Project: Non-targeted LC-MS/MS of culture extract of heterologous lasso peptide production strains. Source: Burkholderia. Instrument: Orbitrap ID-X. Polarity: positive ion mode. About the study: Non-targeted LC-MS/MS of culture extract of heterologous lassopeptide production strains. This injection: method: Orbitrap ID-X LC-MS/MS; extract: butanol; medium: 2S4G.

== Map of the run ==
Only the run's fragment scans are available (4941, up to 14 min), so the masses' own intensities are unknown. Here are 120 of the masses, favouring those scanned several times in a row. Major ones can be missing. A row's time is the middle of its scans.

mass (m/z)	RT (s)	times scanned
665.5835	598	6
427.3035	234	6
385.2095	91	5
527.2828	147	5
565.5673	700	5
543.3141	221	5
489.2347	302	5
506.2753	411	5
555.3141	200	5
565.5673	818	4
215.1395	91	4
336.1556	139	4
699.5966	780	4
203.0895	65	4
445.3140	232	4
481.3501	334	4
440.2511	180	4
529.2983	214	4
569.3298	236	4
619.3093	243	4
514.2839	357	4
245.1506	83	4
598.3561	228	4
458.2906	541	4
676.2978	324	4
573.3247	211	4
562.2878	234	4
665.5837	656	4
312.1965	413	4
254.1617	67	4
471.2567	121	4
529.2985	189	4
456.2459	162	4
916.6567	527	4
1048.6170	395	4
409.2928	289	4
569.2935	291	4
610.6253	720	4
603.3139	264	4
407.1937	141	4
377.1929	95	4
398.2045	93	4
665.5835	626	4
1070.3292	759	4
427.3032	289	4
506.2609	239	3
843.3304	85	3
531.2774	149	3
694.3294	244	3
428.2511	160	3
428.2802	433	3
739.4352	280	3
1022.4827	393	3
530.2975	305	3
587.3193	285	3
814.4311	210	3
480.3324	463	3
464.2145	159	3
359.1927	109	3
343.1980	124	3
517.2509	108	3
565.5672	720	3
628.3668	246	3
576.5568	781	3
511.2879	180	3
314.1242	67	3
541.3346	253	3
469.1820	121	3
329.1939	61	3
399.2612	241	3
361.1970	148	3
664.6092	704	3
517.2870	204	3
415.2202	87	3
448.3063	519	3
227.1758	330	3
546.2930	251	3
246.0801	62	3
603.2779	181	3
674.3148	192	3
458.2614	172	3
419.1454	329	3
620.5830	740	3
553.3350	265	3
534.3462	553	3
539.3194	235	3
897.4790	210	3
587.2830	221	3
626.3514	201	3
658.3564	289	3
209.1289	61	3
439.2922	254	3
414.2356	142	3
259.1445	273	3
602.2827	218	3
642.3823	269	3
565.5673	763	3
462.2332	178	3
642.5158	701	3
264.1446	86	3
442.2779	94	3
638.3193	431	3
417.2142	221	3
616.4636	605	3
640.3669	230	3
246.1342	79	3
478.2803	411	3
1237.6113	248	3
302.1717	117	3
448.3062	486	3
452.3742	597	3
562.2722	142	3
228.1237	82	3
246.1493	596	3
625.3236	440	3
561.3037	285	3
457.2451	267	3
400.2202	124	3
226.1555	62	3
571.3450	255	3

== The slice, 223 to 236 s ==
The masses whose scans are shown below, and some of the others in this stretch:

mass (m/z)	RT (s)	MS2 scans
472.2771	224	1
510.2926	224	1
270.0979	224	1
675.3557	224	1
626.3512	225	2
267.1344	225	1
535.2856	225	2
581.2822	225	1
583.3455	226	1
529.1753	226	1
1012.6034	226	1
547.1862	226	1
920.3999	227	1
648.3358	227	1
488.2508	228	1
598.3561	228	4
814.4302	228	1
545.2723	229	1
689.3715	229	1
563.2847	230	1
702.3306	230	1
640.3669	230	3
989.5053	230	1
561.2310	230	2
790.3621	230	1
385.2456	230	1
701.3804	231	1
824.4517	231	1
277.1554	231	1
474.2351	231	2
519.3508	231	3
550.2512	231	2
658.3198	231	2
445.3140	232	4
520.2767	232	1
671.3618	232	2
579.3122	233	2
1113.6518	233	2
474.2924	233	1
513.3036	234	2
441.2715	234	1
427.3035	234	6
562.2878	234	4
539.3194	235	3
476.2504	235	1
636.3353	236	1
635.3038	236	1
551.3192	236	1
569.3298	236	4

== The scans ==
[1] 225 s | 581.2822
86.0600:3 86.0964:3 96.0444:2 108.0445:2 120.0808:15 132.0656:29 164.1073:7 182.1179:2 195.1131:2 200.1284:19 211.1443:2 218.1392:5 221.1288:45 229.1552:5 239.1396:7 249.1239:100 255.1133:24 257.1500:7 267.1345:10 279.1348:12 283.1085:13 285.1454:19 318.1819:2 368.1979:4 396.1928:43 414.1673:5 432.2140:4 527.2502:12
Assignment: Neutral losses: 3 H2O to 527.2502. By mass alone: 164.1073 C10H14NO+, 132.0656 C5H10NO3+, 120.0808 C8H10N+. Ranked ion formulas (unconfirmed): C27H41N4O10+ 0.14.

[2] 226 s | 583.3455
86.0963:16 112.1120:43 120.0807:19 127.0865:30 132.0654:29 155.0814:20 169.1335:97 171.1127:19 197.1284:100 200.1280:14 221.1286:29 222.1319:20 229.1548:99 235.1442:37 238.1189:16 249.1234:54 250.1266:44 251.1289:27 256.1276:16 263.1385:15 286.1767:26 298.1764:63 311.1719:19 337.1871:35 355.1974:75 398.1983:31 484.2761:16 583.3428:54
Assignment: Ion C27H47N6O8+, likely [M+H]+ of C27H46N6O8; structure open. Estimated probability 0.71.
Peaks:
- m/z 86.0963 C5H12N+
- m/z 112.1120 C7H14N+
- m/z 120.0807 C8H10N+
- m/z 127.0865 C6H11N2O+
- m/z 132.0654 C5H10NO3+
- m/z 155.0814 C7H11N2O2+
- m/z 169.1335 C9H17N2O+
- m/z 171.1127 C8H15N2O2+
- m/z 197.1284 C10H17N2O2+
- m/z 200.1280 C10H18NO3+
- m/z 221.1286 C12H17N2O2+
- m/z 229.1548 C11H21N2O3+
- m/z 235.1442 C13H19N2O2+
- m/z 238.1189 C11H16N3O3+
- m/z 249.1234 C13H17N2O3+
- m/z 263.1385 C14H19N2O3+
- m/z 286.1767 C13H24N3O4+
- m/z 298.1764 C14H24N3O4+
- m/z 311.1719 C14H23N4O4+
- m/z 355.1974 C16H27N4O5+
- m/z 484.2761 C22H38N5O7+ (C5H9NO lost)
- m/z 583.3428 C27H47N6O8+ precursor

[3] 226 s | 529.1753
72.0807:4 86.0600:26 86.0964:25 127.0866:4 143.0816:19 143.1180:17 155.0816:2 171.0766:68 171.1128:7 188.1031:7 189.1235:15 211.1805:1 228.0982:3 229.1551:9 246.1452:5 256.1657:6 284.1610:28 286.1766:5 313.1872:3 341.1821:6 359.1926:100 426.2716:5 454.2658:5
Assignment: By mass alone: 171.1128 C8H15N2O2+, 171.0766 C7H11N2O3+, 143.1180 C7H15N2O+, 143.0816 C6H11N2O2+, 86.0964 C5H12N+, 86.0600 C4H8NO+. Often a marker: 86.0964 (leucine or isoleucine immonium); isomers are possible. Ranked ion formulas (unconfirmed): C25H29N4O7S+ 0.10.

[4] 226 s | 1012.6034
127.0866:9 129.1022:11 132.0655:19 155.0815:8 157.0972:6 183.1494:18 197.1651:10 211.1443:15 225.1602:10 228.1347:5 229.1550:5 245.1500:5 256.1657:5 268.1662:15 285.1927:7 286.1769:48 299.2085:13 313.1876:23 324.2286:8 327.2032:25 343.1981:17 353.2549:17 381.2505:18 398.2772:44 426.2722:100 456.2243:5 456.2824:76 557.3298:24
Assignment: By mass alone: 157.0972 C7H13N2O2+, 155.0815 C7H11N2O2+, 132.0655 C5H10NO3+, 129.1022 C6H13N2O+, 127.0866 C6H11N2O+.

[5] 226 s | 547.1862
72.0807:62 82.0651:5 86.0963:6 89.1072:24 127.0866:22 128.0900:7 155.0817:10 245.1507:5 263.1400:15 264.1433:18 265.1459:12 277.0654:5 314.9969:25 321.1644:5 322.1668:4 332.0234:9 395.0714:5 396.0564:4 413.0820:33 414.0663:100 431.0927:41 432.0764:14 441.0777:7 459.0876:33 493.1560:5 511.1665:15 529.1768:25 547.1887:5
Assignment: Ranked ion formulas (unconfirmed): C23H25F2N8O6+ 0.74; C25H31N4O8S+ 0.26. If right, neutral C23H24F2N8O6, [M+H]+. Under C23H25F2N8O6+: assigned product ions: 529.1768 C23H23F2N8O5+, 511.1665 C23H21F2N8O4+, 493.1560 C23H19F2N8O3+, 459.0876 C19H13F2N6O6+, 432.0764 C18H12F2N5O6+, 155.0817 C7H11N2O2+, 127.0866 C6H11N2O+, 89.1072 C4H13N2+, 86.0963 C5H12N+, 82.0651 C5H8N+, 72.0807 C4H10N+.

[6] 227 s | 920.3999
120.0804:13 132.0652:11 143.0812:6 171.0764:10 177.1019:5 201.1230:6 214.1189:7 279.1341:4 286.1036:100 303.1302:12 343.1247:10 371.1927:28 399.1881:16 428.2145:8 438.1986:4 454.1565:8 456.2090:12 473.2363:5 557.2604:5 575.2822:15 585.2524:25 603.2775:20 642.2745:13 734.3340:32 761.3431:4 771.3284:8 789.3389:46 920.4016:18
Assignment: By mass alone: 171.0764 C7H11N2O3+, 143.0812 C6H11N2O2+, 132.0652 C5H10NO3+, 120.0804 C8H10N+.

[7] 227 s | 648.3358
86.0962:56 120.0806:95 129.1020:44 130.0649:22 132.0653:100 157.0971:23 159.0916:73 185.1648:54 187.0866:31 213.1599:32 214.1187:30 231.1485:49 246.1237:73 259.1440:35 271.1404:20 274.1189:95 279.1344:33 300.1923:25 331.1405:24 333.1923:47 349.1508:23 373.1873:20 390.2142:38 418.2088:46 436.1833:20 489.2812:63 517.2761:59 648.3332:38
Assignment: Ion formula probably C28H47N7NaO9+. This ion alone may not settle the call. Estimated probability 0.80.
Peaks:
- m/z 86.0962 C5H12N+
- m/z 120.0806 C8H10N+
- m/z 129.1020 C6H13N2O+
- m/z 130.0649 C9H8N+
- m/z 132.0653 C5H10NO3+
- m/z 157.0971 C7H13N2O2+
- m/z 159.0916 C10H11N2+
- m/z 185.1648 C10H21N2O+
- m/z 187.0866 C11H11N2O+
- m/z 213.1599 C11H21N2O2+
- m/z 214.1187 C9H16N3O3+
- m/z 231.1485 C14H19N2O+
- m/z 246.1237 C13H16N3O2+
- m/z 259.1440 C15H19N2O2+
- m/z 271.1404 C11H19N4O4+
- m/z 274.1189 C14H16N3O3+
- m/z 279.1344 C14H19N2O4+
- m/z 331.1405 C16H19N4O4+
- m/z 436.1833 C19H26N5O7+
- m/z 648.3332 C28H47N7NaO9+ precursor

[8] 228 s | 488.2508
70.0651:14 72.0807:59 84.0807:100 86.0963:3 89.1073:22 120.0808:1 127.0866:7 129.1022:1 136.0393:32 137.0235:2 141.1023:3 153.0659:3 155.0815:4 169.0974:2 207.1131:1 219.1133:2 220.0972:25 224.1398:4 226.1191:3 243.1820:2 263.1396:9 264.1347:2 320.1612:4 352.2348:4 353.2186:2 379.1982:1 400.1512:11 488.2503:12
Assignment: Ion C24H34N5O6+, likely [M+H]+ of C24H33N5O6; structure open. A better scan would help confirm this. Estimated probability 0.79.
Peaks:
- m/z 70.0651 C4H8N+
- m/z 72.0807 C4H10N+
- m/z 84.0807 C5H10N+
- m/z 89.1073 C4H13N2+
- m/z 127.0866 C6H11N2O+
- m/z 136.0393 C7H6NO2+
- m/z 155.0815 C7H11N2O2+
- m/z 220.0972 C12H14NO3+
- m/z 263.1396 C14H19N2O3+
- m/z 320.1612 C16H22N3O4+ (C8H12N2O2 lost)
- m/z 400.1512 C20H22N3O6+ (C4H12N2 lost)
- m/z 488.2503 C24H34N5O6+ precursor
Chance of each structure for C24H33N5O6 [M+H]+:
- 35% CC(NC(=O)C1CCCN1)C(=O)NCC(=O)N1CCCC1C(=O)NC(Cc1ccccc1)C(=O)O
- 65% other

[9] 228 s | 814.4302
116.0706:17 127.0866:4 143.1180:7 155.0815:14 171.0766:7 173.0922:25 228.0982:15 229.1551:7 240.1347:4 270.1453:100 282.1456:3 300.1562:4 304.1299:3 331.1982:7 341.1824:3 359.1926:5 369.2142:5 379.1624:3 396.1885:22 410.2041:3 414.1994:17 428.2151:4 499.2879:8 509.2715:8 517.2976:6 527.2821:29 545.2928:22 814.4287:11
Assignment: By mass alone: 173.0922 C7H13N2O3+, 171.0766 C7H11N2O3+, 155.0815 C7H11N2O2+, 143.1180 C7H15N2O+, 116.0706 C5H10NO2+.

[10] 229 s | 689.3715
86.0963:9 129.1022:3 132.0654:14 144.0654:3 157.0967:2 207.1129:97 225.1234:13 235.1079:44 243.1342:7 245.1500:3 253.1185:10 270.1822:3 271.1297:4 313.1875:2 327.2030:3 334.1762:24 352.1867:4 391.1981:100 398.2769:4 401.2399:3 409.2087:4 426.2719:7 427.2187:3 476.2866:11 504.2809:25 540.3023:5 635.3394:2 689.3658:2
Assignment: By mass alone: 132.0654 C5H10NO3+, 86.0963 C5H12N+.

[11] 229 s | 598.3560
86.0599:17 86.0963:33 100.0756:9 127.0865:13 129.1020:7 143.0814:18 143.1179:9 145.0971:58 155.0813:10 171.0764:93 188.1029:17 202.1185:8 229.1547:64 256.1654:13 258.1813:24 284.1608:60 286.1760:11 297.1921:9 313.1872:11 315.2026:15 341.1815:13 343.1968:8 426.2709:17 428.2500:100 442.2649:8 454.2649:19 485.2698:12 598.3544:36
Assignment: Ion C27H48N7O8+, likely [M+H]+ of C27H47N7O8; structure open. Estimated probability 0.80.
Peaks:
- m/z 86.0599 C4H8NO+
- m/z 86.0963 C5H12N+
- m/z 100.0756 C5H10NO+
- m/z 127.0865 C6H11N2O+
- m/z 129.1020 C6H13N2O+
- m/z 143.0814 C6H11N2O2+
- m/z 143.1179 C7H15N2O+
- m/z 145.0971 C6H13N2O2+
- m/z 155.0813 C7H11N2O2+
- m/z 171.0764 C7H11N2O3+
- m/z 188.1029 C7H14N3O3+
- m/z 202.1185 C8H16N3O3+
- m/z 229.1547 C11H21N2O3+
- m/z 256.1654 C12H22N3O3+
- m/z 258.1813 C12H24N3O3+
- m/z 284.1608 C13H22N3O4+
- m/z 286.1760 C13H24N3O4+
- m/z 313.1872 C14H25N4O4+
- m/z 315.2026 C14H27N4O4+
- m/z 341.1815 C15H25N4O5+
- m/z 343.1968 C15H27N4O5+
- m/z 426.2709 C20H36N5O5+ (C7H12N2O3 lost)
- m/z 428.2500 C19H34N5O6+ (C8H14N2O2 lost)
- m/z 442.2649 C20H36N5O6+ (C7H12N2O2 lost)
- m/z 454.2649 C21H36N5O6+ (C6H12N2O2 lost)
- m/z 598.3544 C27H48N7O8+ precursor

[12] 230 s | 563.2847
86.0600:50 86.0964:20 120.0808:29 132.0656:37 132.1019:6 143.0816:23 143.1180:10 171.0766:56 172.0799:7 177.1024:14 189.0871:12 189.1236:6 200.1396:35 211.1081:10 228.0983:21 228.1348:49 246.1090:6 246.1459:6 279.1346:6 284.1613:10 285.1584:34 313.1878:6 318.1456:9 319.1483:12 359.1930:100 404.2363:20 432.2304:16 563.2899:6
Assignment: Ion formula probably C26H39N6O8+. This ion alone may not settle the call. Estimated probability 0.55.
Peaks:
- m/z 86.0600 C4H8NO+
- m/z 86.0964 C5H12N+
- m/z 120.0808 C8H10N+
- m/z 132.0656 C5H10NO3+
- m/z 132.1019 C6H14NO2+
- m/z 143.0816 C6H11N2O2+
- m/z 143.1180 C7H15N2O+
- m/z 171.0766 C7H11N2O3+
- m/z 177.1024 C10H13N2O+
- m/z 189.0871 C7H13N2O4+
- m/z 189.1236 C8H17N2O3+
- m/z 200.1396 C9H18N3O2+
- m/z 211.1081 C10H15N2O3+
- m/z 228.0983 C9H14N3O4+
- m/z 228.1348 C10H18N3O3+
- m/z 246.1090 C9H16N3O5+
- m/z 246.1459 C10H20N3O4+
- m/z 284.1613 C13H22N3O4+
- m/z 285.1584 C15H19N5O+•
- m/z 313.1878 C14H25N4O4+
- m/z 318.1456 C16H20N3O4+
- m/z 319.1483 C11H21N5O6+•
- m/z 359.1930 C15H27N4O6+

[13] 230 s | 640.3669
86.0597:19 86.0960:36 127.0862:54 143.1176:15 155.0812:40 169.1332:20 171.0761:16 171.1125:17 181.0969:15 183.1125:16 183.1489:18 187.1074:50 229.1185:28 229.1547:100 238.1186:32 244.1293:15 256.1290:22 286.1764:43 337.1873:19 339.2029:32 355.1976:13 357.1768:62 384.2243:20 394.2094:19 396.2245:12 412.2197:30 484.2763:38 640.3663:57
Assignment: Ion C29H50N7O9+, likely [M+H]+ of C29H49N7O9; structure open. Estimated probability 0.89. Class: Polypeptides. A better scan would help confirm this.
Peaks:
- m/z 86.0597 C4H8NO+
- m/z 86.0960 C5H12N+
- m/z 127.0862 C6H11N2O+
- m/z 143.1176 C7H15N2O+
- m/z 155.0812 C7H11N2O2+
- m/z 169.1332 C9H17N2O+
- m/z 171.0761 C7H11N2O3+
- m/z 171.1125 C8H15N2O2+
- m/z 181.0969 C9H13N2O2+
- m/z 183.1125 C9H15N2O2+
- m/z 183.1489 C10H19N2O+
- m/z 187.1074 C8H15N2O3+
- m/z 229.1185 C10H17N2O4+
- m/z 229.1547 C11H21N2O3+
- m/z 238.1186 C11H16N3O3+
- m/z 244.1293 C10H18N3O4+
- m/z 256.1290 C11H18N3O4+
- m/z 286.1764 C13H24N3O4+
- m/z 337.1873 C16H25N4O4+
- m/z 339.2029 C16H27N4O4+
- m/z 357.1768 C15H25N4O6+
- m/z 394.2094 C18H28N5O5+
- m/z 412.2197 C18H30N5O6+
- m/z 484.2763 C22H38N5O7+ (C7H12N2O2 lost)
- m/z 640.3663 C29H50N7O9+ precursor

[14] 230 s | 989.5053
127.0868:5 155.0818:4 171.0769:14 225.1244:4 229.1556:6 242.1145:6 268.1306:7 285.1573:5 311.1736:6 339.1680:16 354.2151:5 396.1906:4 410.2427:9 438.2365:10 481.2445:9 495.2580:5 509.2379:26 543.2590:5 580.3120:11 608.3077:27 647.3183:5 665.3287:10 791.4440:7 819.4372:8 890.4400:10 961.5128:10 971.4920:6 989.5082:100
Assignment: Neutral losses: H2O to 971.4920. By mass alone: 171.0769 C7H11N2O3+, 155.0818 C7H11N2O2+, 127.0868 C6H11N2O+.

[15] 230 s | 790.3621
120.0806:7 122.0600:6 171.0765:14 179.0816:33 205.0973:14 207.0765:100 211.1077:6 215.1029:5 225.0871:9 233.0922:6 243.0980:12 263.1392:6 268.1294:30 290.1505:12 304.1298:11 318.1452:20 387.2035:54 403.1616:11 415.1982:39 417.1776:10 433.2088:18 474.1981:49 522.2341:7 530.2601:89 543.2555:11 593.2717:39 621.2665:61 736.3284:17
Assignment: Neutral losses: 3 H2O to 736.3284. By mass alone: 171.0765 C7H11N2O3+, 122.0600 C7H8NO+, 120.0806 C8H10N+.

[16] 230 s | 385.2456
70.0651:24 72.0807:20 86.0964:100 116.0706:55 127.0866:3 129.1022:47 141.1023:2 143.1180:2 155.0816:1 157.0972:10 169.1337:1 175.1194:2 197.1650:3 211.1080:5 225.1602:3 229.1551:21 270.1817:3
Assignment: Ion C18H33N4O5+, likely [M+H]+ of C18H32N4O5; structure open. Estimated probability 0.97.
Peaks:
- m/z 70.0651 C4H8N+
- m/z 72.0807 C4H10N+
- m/z 86.0964 C5H12N+
- m/z 116.0706 C5H10NO2+
- m/z 129.1022 C6H13N2O+
- m/z 157.0972 C7H13N2O2+
- m/z 211.1080 C10H15N2O3+ (C8H18N2O2 lost)
- m/z 229.1551 C11H21N2O3+ (C7H12N2O2 lost)

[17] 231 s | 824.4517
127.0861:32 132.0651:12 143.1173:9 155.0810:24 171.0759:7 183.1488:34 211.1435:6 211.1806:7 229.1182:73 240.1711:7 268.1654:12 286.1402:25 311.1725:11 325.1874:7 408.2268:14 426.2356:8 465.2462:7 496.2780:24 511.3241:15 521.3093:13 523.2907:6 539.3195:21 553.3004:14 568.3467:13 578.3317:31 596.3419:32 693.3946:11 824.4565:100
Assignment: Ion C37H62N9O12+, likely [M+H]+ of C37H61N9O12; structure open. Estimated probability 0.79.
Peaks:
- m/z 127.0861 C6H11N2O+
- m/z 132.0651 C5H10NO3+
- m/z 143.1173 C7H15N2O+
- m/z 155.0810 C7H11N2O2+
- m/z 171.0759 C7H11N2O3+
- m/z 183.1488 C10H19N2O+
- m/z 211.1435 C11H19N2O2+
- m/z 211.1806 C12H23N2O+
- m/z 229.1182 C10H17N2O4+
- m/z 240.1711 C12H22N3O2+
- m/z 268.1654 C13H22N3O3+
- m/z 286.1402 C12H20N3O5+
- m/z 408.2268 C20H26N9O+
- m/z 824.4565 C37H62N9O12+ precursor

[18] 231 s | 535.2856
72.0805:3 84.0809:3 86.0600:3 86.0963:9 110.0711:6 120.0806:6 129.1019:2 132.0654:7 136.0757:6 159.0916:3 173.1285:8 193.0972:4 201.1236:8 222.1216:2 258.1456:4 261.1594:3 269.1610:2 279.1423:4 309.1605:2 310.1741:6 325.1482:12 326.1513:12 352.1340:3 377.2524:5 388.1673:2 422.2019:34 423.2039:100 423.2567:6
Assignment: Composition C23H40N6NaO7+; not identified further. This ion alone may not settle the call.

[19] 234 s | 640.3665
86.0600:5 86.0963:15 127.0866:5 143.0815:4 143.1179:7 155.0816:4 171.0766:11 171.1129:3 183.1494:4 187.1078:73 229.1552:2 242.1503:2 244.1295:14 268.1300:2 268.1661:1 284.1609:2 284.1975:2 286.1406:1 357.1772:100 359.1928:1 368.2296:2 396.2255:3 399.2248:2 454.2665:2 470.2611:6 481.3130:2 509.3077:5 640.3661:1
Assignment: Ion C29H50N7O9+, likely [M+H]+ of C29H49N7O9; structure open. A better scan would help confirm this. Estimated probability 0.80.
Peaks:
- m/z 86.0600 C4H8NO+
- m/z 86.0963 C5H12N+
- m/z 127.0866 C6H11N2O+
- m/z 143.0815 C6H11N2O2+
- m/z 143.1179 C7H15N2O+
- m/z 155.0816 C7H11N2O2+
- m/z 171.0766 C7H11N2O3+
- m/z 187.1078 C8H15N2O3+
- m/z 244.1295 C10H18N3O4+
- m/z 357.1772 C15H25N4O6+
- m/z 470.2611 C21H36N5O7+ (C8H14N2O2 lost)
- m/z 509.3077 C24H41N6O6+ (C5H9NO3 lost)
- m/z 640.3661 C29H50N7O9+ precursor

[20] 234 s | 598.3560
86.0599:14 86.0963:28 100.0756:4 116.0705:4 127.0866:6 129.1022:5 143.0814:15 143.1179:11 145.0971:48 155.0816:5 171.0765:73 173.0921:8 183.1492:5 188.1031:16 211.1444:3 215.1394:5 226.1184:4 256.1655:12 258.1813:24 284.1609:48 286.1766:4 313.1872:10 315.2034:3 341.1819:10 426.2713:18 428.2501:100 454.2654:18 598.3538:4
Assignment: Ion C27H48N7O8+, likely [M+H]+ of C27H47N7O8; structure open. Estimated probability 0.81.
Peaks:
- m/z 86.0599 C4H8NO+
- m/z 86.0963 C5H12N+
- m/z 127.0866 C6H11N2O+
- m/z 129.1022 C6H13N2O+
- m/z 143.0814 C6H11N2O2+
- m/z 143.1179 C7H15N2O+
- m/z 145.0971 C6H13N2O2+
- m/z 155.0816 C7H11N2O2+
- m/z 171.0765 C7H11N2O3+
- m/z 173.0921 C7H13N2O3+
- m/z 183.1492 C10H19N2O+
- m/z 188.1031 C7H14N3O3+
- m/z 215.1394 C10H19N2O3+
- m/z 256.1655 C12H22N3O3+
- m/z 258.1813 C12H24N3O3+
- m/z 284.1609 C13H22N3O4+
- m/z 313.1872 C14H25N4O4+
- m/z 341.1819 C15H25N4O5+
- m/z 426.2713 C20H36N5O5+ (C7H12N2O3 lost)
- m/z 428.2501 C19H34N5O6+ (C8H14N2O2 lost)
- m/z 454.2654 C21H36N5O6+ (C6H12N2O2 lost)
- m/z 598.3538 C27H48N7O8+ precursor

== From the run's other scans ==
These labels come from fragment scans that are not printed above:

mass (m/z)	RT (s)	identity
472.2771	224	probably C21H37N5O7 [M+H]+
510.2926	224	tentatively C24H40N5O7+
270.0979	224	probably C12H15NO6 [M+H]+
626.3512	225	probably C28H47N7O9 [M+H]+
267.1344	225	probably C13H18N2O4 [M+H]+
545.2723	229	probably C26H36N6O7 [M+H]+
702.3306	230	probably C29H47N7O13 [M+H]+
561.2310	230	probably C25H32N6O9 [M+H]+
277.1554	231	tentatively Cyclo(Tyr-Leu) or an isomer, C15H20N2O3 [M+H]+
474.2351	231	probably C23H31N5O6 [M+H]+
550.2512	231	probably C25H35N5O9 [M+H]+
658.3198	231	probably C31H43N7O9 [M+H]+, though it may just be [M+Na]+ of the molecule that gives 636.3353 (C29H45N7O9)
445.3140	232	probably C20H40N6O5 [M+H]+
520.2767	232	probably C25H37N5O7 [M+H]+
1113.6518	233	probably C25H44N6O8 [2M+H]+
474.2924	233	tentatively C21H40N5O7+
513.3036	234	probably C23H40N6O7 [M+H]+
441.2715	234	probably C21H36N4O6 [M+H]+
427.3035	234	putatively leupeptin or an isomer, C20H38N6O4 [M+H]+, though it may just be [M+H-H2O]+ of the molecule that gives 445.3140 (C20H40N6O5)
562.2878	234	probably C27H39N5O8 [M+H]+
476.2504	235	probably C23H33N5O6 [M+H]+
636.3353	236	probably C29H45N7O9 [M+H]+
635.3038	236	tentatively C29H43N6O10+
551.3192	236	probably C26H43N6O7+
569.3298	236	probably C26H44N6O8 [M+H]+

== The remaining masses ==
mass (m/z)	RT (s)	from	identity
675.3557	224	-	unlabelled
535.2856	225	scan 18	probably C23H40N6NaO7+
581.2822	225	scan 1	unlabelled
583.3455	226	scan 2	probably C27H46N6O8 [M+H]+
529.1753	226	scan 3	unlabelled
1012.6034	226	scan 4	unlabelled
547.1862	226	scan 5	unlabelled
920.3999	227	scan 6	unlabelled
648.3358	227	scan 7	tentatively C28H47N7NaO9+
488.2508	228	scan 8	probably C24H33N5O6 [M+H]+
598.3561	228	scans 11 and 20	probably C27H47N7O8 [M+H]+
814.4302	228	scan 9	unlabelled
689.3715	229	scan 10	unlabelled
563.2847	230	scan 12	tentatively C26H39N6O8+
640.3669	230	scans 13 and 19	probably C29H49N7O9 [M+H]+
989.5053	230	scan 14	unlabelled
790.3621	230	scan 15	unlabelled
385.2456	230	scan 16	probably C18H32N4O5 [M+H]+
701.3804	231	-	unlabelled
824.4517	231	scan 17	probably C37H61N9O12 [M+H]+
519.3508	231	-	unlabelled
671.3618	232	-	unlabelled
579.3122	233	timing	probably [M+Na]+ of the molecule that gives 1113.6518 (C25H44N6O8)
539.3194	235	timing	probably [M+H-H2O]+ of the molecule that gives 1113.6518 (C25H44N6O8)

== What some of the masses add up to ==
- At 233 s, 3 masses probably come from one molecule, C25H44N6O8: 1113.6518 [2M+H]+, 579.3122 [M+Na]+ and 539.3194 [M+H-H2O]+.